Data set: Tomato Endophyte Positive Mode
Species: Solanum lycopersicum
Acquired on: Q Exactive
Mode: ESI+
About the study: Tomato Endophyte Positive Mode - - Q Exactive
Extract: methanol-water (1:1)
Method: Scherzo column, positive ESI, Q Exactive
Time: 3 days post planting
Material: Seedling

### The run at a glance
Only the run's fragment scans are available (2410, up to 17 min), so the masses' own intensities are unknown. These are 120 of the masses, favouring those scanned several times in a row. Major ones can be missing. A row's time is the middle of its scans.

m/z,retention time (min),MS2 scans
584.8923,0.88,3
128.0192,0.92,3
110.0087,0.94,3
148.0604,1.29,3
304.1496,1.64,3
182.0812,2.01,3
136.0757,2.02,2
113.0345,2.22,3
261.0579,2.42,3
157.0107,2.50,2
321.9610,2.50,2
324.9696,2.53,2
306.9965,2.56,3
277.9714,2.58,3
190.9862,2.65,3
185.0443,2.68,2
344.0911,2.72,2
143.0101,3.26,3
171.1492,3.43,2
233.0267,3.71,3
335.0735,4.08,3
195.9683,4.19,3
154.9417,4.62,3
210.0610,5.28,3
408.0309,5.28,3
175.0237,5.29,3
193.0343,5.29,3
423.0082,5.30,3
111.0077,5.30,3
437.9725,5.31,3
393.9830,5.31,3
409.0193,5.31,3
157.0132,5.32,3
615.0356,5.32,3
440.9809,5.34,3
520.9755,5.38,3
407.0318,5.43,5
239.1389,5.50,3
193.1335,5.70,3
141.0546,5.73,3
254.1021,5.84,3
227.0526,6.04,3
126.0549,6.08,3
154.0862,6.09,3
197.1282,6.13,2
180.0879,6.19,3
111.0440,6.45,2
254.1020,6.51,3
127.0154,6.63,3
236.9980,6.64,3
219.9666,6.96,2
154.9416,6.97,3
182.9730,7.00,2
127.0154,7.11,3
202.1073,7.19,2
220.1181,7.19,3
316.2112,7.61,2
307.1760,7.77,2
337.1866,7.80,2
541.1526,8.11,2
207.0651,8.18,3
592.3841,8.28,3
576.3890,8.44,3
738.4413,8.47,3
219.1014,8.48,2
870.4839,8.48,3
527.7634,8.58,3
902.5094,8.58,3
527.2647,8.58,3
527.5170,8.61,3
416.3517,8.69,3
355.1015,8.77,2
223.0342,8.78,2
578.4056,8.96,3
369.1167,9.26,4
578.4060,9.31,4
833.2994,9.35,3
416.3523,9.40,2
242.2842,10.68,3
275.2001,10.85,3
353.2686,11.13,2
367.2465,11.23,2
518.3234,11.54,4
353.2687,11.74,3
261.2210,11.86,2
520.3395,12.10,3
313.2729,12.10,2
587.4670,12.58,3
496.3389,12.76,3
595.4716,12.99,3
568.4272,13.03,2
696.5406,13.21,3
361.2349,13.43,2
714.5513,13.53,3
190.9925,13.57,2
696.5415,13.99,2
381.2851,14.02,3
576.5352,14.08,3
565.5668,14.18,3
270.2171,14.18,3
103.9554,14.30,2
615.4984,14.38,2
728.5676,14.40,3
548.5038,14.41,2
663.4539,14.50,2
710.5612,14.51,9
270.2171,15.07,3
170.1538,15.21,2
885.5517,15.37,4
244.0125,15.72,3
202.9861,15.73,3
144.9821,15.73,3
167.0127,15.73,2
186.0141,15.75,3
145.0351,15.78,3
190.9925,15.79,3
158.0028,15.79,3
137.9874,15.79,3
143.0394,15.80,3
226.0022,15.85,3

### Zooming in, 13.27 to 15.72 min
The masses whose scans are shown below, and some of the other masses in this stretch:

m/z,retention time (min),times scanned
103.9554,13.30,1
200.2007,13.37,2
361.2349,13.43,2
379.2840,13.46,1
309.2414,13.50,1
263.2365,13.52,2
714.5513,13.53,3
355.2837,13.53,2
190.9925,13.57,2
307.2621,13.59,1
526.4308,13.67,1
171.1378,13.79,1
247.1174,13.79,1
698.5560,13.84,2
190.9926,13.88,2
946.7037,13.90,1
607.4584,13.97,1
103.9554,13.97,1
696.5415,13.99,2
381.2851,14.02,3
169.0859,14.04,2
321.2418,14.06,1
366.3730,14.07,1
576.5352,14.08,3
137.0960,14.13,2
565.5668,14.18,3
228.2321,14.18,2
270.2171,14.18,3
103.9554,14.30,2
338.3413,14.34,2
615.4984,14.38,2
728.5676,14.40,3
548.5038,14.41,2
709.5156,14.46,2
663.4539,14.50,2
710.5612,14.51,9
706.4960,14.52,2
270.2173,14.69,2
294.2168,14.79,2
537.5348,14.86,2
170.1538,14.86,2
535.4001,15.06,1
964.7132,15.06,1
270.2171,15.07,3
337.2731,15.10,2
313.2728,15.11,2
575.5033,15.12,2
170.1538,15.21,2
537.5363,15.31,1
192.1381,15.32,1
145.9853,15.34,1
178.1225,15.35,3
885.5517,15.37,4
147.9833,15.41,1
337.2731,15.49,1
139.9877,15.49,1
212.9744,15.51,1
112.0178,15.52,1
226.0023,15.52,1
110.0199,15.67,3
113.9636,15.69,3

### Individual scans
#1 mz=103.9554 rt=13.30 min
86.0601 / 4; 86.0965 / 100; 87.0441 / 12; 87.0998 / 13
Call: Formula: undetermined. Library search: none.

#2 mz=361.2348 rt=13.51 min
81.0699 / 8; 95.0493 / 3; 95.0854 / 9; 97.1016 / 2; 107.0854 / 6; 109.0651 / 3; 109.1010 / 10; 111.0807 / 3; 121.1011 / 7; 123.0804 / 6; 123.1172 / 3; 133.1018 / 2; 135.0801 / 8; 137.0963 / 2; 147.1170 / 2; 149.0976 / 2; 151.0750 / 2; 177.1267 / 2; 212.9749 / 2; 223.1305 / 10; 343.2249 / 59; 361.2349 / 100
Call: Likely formula C20H34O4 ([M+Na]+, ion C20H34NaO4+). (p = 0.92).
Peak assignments:
- 361.2349 precursor
- 343.2249 C20H32NaO3+ loss of H2O
- 223.1305 C11H20NaO3+ loss of C9H14O
- 147.1170 C11H15+
- 135.0801 C9H11O+
- 123.1172 C9H15+
- 123.0804 C8H11O+
- 121.1011 C9H13+
- 111.0807 C7H11O+
- 109.1010 C8H13+
- 109.0651 C7H9O+
- 107.0854 C8H11+
- 95.0854 C7H11+
- 95.0493 C6H7O+
- 81.0699 C6H9+

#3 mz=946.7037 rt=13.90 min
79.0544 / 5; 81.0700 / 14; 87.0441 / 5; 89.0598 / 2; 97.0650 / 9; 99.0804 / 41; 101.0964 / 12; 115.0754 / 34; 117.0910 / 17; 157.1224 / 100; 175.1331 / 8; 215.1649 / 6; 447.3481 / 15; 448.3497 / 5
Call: Ion formula probably C48H100NO16+. (p = 0.57).
Peak assignments:
- 447.3481 C28H47O4+
- 215.1649 C12H23O3+
- 175.1331 C9H19O3+
- 157.1224 C9H17O2+
- 117.0910 C6H13O2+
- 115.0754 C6H11O2+
- 101.0964 C6H13O+
- 99.0804 C6H11O+
- 97.0650 C6H9O+
- 87.0441 C4H7O2+
- 81.0700 C6H9+
- 79.0544 C6H7+
Structure candidates for C48H96O16 [M+NH4]+, most likely first:
- C=CCOCC(C)OCC(C)OCC(C)OCC(C)OCC(C)OCC(C)OCC(C)OCC(C)OCC(C)OCC(C)OCC(C)OCC(C)OCC(C)OCC(C)OCC(C)O (in silico): 10%
- C=CCOC(C)COC(C)COC(C)COC(C)COC(C)COC(C)COC(C)COC(C)COC(C)COC(C)COC(C)COC(C)COC(C)COC(C)COC(C)CO (in silico): 4%
- not listed: 86%

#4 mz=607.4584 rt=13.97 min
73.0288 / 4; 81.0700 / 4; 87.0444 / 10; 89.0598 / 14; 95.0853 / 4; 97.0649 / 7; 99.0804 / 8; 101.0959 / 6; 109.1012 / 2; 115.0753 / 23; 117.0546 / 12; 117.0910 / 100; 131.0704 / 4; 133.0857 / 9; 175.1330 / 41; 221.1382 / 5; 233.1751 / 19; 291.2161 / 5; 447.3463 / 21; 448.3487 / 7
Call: Fragments with one fitting formula: 117.0910 C6H13O2+, 117.0546 C5H9O3+, 115.0753 C6H11O2+, 99.0804 C6H11O+, 97.0649 C6H9O+, 89.0598 C4H9O2+, 87.0444 C4H7O2+. Tentative formulas, best first: C36H63O7+, score 0.48. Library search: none.

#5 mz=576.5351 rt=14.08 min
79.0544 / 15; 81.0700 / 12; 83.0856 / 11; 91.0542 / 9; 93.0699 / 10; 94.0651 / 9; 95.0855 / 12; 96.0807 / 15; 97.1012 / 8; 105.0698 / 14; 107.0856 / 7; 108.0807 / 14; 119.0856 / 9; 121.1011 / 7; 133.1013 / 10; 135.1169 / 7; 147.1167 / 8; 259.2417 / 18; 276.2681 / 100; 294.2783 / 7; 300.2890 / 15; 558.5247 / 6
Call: Likely formula C37H69NO3 ([M+H]+, ion C37H70NO3+). (p = 0.82).
Peak assignments:
- 558.5247 C37H68NO2+ loss of H2O
- 300.2890 C18H38NO2+
- 294.2783 C19H36NO+
- 276.2681 C19H34N+
- 259.2417 C19H31+
- 147.1167 C11H15+
- 135.1169 C10H15+
- 133.1013 C10H13+
- 121.1011 C9H13+
- 119.0856 C9H11+
- 108.0807 C7H10N+
- 107.0856 C8H11+
- 105.0698 C8H9+
- 97.1012 C7H13+
- 96.0807 C6H10N+
- 95.0855 C7H11+
- 94.0651 C6H8N+
- 93.0699 C7H9+
- 91.0542 C7H7+
- 83.0856 C6H11+
- 81.0700 C6H9+
- 79.0544 C6H7+

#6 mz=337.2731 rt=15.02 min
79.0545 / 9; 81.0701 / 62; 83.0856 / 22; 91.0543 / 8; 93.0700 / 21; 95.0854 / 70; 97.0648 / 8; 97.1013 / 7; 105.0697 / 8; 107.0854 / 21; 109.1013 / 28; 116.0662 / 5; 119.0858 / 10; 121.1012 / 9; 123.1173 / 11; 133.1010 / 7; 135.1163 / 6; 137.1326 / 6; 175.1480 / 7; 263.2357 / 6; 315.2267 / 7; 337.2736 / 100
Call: Tentatively the lipid MG 18:2 (C21H38O4, [M+H-H2O]+). (p = 0.57).
Peak assignments:
- 337.2736 precursor
- 263.2357 C18H31O+ loss of C3H6O2
- 175.1480 C13H19+ loss of C8H18O3
- 137.1326 C10H17+
- 135.1163 C10H15+
- 133.1010 C10H13+
- 123.1173 C9H15+
- 121.1012 C9H13+
- 119.0858 C9H11+
- 109.1013 C8H13+
- 107.0854 C8H11+
- 105.0697 C8H9+
- 97.1013 C7H13+
- 97.0648 C6H9O+
- 95.0854 C7H11+
- 93.0700 C7H9+
- 91.0543 C7H7+
- 83.0856 C6H11+
- 81.0701 C6H9+
- 79.0545 C6H7+

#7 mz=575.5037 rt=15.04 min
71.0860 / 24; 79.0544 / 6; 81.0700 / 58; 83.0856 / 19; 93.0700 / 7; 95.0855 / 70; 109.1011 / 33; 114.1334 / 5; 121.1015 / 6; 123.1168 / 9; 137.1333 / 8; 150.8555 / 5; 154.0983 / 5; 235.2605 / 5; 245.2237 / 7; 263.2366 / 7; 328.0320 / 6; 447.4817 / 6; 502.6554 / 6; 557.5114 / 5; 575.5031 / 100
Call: Ion formula probably C37H67O4+.
Peak assignments:
- 575.5031 precursor
- 263.2366 C18H31O+
- 137.1333 C10H17+
- 123.1168 C9H15+
- 121.1015 C9H13+
- 109.1011 C8H13+
- 95.0855 C7H11+
- 93.0700 C7H9+
- 83.0856 C6H11+
- 81.0700 C6H9+
- 79.0544 C6H7+
- 71.0860 C5H11+

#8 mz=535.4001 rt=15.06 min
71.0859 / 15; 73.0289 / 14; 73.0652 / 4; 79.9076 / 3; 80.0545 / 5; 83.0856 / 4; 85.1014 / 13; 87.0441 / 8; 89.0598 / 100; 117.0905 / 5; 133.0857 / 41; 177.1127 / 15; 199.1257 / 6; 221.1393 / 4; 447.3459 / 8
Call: Fragments with one fitting formula: 89.0598 C4H9O2+, 87.0441 C4H7O2+, 85.1014 C6H13+, 73.0289 C3H5O2+, 71.0859 C5H11+. Formula: undetermined. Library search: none.

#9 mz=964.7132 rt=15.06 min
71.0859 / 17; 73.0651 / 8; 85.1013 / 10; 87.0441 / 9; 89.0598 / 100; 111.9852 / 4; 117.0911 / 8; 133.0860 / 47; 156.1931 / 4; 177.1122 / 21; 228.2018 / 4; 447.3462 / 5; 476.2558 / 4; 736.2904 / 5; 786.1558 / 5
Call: Likely formula C48H98O17 ([M+NH4]+, ion C48H102NO17+). (p = 0.93).
Peak assignments:
- 447.3462 C28H47O4+
- 177.1122 C8H17O4+
- 133.0860 C6H13O3+
- 117.0911 C6H13O2+
- 89.0598 C4H9O2+
- 87.0441 C4H7O2+
- 85.1013 C6H13+
- 73.0651 C4H9O+
- 71.0859 C5H11+

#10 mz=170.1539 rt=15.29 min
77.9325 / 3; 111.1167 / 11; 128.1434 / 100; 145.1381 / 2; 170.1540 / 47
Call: Likely formula C10H19NO ([M+H]+, ion C10H20NO+). (p = 0.87).
Peak assignments:
- 170.1540 precursor
- 128.1434 C8H18N+ loss of C2H2O
- 111.1167 C8H15+ loss of C2H5NO

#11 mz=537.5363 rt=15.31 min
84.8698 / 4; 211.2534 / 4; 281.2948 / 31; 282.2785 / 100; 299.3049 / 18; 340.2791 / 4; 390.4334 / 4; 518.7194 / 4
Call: Likely N-[2-(hexadecanoylamino)ethyl]hexadecanamide, CCCCCCCCCCCCCCCC(=O)NCCNC(=O)CCCCCCCCCCCCCCC or a close isomer (C34H68N2O2, [M+H]+). (p = 0.72). Class: Fatty Acyls.
Peak assignments:
- 299.3049 C18H39N2O+
- 282.2785 C18H36NO+
- 281.2948 C18H37N2+

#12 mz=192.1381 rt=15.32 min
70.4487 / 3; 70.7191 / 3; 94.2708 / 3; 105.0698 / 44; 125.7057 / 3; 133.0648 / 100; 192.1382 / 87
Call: Composition C12H18NO+; not identified further. (p = 1.00).
Peak assignments:
- 192.1382 precursor
- 133.0648 C9H9O+ loss of C3H9N
- 105.0698 C8H9+ loss of C4H9NO
Structure candidates for C12H18NO [M]+, most likely first:
- trimethyl-[2-(4-methylphenyl)-2-oxoethyl]azanium, Cc1ccc(C(=O)C[N+](C)(C)C)cc1: 39%
- not listed: 61%

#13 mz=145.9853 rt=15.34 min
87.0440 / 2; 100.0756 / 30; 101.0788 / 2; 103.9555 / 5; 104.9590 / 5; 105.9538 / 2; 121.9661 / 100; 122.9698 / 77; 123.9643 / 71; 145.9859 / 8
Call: Reads as inorganic or metal-containing ion. (p = 0.80)

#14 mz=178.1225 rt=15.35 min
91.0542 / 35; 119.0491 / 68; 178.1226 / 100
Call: Composition C11H16NO+; not identified further. (p = 1.00).
Peak assignments:
- 178.1226 precursor
- 119.0491 C8H7O+ loss of C3H9N
- 91.0542 C7H7+ loss of C4H9NO
Structure candidates for C11H16NO [M]+, most likely first:
- trimethyl(phenacyl)azanium, C[N+](C)(C)CC(=O)c1ccccc1: 28%
- (2-formylphenyl)methyl-trimethylazanium, C[N+](C)(C)Cc1ccccc1C=O: 18%
- [(E)-2-(4-hydroxyphenyl)ethenyl]-trimethylazanium, C[N+](C)(C)C=Cc1ccc(O)cc1: 13%
- trimethyl-(4-methylbenzoyl)azanium, Cc1ccc(C(=O)[N+](C)(C)C)cc1: 5%
- not listed: 36%

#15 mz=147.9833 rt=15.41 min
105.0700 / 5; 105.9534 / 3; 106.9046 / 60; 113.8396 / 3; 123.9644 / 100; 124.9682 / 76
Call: Reads as inorganic or metal-containing ion. (p = 0.80)

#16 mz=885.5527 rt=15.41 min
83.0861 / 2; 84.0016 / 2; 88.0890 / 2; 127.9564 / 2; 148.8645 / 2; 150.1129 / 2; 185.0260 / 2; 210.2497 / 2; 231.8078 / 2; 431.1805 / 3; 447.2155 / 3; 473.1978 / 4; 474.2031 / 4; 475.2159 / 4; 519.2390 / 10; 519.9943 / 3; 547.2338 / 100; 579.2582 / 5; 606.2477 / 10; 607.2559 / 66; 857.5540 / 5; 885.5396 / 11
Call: Tentatively Pheophytin-b, C=Cc1c(C)c2cc3nc(c4c5[nH]c(cc6nc(cc1[nH]2)C(C=O)=C6CC)c(C)c5C(=O)C4C(=O)OC)C(CCC(=O)OCC=C(C)CCCC(C)CCCC(C)CCCC(C)C)C3C or a related isomer (C55H72N4O6, [M+H]+). (p = 0.65). Class: Tetrapyrroles and derivatives.
Peak assignments:
- 857.5540 C54H73N4O5+ loss of CO
- 607.2559 C35H35N4O6+
- 606.2477 C35H34N4O6+•
- 579.2582 C34H35N4O5+
- 547.2338 C33H31N4O4+
- 519.2390 C32H31N4O3+
- 474.2031 C27H28N3O5+

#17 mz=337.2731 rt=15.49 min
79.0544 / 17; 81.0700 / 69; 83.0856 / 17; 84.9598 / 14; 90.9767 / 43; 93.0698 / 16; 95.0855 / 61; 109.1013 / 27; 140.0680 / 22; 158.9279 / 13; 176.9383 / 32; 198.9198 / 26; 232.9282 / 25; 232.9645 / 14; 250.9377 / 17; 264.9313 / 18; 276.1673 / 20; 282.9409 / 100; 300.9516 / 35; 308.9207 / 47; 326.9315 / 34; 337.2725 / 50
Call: Ion formula probably C21H37O3+. Much of the strong signal is not assigned to this ion.

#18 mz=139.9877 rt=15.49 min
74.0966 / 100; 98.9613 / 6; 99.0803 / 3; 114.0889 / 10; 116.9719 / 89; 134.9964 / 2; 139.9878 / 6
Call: Reads as inorganic or metal-containing ion. A better scan would help confirm this. (p = 0.78)

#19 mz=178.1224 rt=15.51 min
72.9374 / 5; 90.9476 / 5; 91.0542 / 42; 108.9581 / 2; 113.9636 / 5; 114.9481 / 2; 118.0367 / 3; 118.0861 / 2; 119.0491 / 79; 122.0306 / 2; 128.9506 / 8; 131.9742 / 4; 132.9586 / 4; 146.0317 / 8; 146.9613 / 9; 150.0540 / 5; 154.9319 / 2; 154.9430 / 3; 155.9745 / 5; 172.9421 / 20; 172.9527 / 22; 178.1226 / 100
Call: Composition C11H16NO+; not identified further. A better scan would help confirm this. (p = 0.93).
Peak assignments:
- 178.1226 precursor
- 119.0491 C8H7O+ loss of C3H9N
- 91.0542 C7H7+ loss of C4H9NO

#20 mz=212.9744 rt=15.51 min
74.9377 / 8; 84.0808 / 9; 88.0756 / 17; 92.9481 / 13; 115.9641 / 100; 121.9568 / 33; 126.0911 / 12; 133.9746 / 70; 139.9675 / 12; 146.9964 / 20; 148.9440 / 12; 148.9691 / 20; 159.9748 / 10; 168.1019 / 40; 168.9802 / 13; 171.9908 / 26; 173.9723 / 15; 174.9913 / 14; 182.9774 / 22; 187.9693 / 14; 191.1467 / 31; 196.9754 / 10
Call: Reads as inorganic or metal-containing ion. (p = 0.80)

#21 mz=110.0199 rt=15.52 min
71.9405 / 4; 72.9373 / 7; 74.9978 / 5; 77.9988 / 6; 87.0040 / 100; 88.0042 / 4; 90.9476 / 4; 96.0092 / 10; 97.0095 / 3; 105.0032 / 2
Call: Reads as inorganic or metal-containing ion. (p = 0.92)

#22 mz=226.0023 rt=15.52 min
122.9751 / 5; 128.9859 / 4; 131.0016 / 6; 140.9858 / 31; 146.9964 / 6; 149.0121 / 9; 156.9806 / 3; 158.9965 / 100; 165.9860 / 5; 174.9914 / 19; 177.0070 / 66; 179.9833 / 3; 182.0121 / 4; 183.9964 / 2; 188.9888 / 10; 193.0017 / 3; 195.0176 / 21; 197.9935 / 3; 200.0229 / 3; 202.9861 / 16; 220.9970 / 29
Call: Reads as metal adduct ion. (p = 0.77)

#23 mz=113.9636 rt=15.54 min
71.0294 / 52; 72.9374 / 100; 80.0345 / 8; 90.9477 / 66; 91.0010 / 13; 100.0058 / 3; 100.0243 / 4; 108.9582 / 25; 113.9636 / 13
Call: Likely iron adduct ion: FeC2H4NO+. (p = 0.97)

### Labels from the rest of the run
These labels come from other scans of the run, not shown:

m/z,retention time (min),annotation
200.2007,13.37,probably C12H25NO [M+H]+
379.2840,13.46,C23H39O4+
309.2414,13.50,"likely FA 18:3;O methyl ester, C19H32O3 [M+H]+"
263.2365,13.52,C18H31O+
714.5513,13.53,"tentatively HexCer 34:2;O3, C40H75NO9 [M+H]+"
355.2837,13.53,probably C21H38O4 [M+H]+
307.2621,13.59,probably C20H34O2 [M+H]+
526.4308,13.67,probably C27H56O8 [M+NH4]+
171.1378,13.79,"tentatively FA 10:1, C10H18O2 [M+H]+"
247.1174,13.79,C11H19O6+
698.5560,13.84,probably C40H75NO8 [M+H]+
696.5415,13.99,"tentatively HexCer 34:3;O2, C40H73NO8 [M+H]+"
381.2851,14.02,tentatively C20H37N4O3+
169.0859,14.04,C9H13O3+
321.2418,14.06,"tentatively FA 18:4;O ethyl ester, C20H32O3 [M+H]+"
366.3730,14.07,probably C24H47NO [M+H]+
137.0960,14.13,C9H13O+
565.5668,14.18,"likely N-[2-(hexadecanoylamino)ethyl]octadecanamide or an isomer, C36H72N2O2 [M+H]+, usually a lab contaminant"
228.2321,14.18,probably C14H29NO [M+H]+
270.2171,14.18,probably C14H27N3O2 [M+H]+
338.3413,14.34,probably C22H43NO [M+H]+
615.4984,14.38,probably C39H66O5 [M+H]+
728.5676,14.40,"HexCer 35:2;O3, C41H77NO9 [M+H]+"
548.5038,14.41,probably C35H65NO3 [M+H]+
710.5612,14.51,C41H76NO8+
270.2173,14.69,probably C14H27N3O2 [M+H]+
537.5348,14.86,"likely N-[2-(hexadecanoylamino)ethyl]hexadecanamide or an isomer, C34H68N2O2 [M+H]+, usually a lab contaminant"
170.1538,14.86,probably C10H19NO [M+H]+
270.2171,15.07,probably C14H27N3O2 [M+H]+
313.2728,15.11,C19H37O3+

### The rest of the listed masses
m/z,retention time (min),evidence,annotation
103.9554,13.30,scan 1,no label
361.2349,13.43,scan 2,probably C20H34O4 [M+Na]+
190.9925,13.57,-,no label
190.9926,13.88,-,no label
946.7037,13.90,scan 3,tentatively C48H100NO16+
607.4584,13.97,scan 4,no label
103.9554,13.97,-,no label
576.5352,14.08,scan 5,probably C37H69NO3 [M+H]+
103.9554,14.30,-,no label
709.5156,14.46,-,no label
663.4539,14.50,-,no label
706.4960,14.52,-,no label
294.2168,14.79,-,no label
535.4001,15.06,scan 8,no label
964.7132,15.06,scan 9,probably C48H98O17 [M+NH4]+
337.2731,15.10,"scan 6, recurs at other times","tentatively MG 18:2, C21H38O4 [M+H-H2O]+ (perhaps background, or a peak's tail)"
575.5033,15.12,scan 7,tentatively C37H67O4+
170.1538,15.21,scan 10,probably C10H19NO [M+H]+
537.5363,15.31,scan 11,"likely N-[2-(hexadecanoylamino)ethyl]hexadecanamide or an isomer, C34H68N2O2 [M+H]+, usually a lab contaminant"
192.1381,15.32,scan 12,C12H18NO+
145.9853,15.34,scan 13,probably an inorganic or metal-containing ion
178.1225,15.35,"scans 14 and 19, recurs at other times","C11H16NO+ (perhaps background, or a peak's tail)"
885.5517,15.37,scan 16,"tentatively Pheophytin-b or an isomer, C55H72N4O6 [M+H]+"
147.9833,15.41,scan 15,probably an inorganic or metal-containing ion
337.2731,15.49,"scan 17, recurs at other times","tentatively C21H37O3+ (the spectrum may be mixed) (perhaps background, or a peak's tail)"
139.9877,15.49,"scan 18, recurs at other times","probably an inorganic or metal-containing ion (perhaps background, or a peak's tail)"
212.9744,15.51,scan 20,probably an inorganic or metal-containing ion
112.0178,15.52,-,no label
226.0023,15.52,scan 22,probably a metal adduct ion
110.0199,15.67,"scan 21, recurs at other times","probably an inorganic or metal-containing ion (perhaps background, or a peak's tail)"
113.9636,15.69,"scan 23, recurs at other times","probably an iron adduct ion (perhaps background, or a peak's tail)"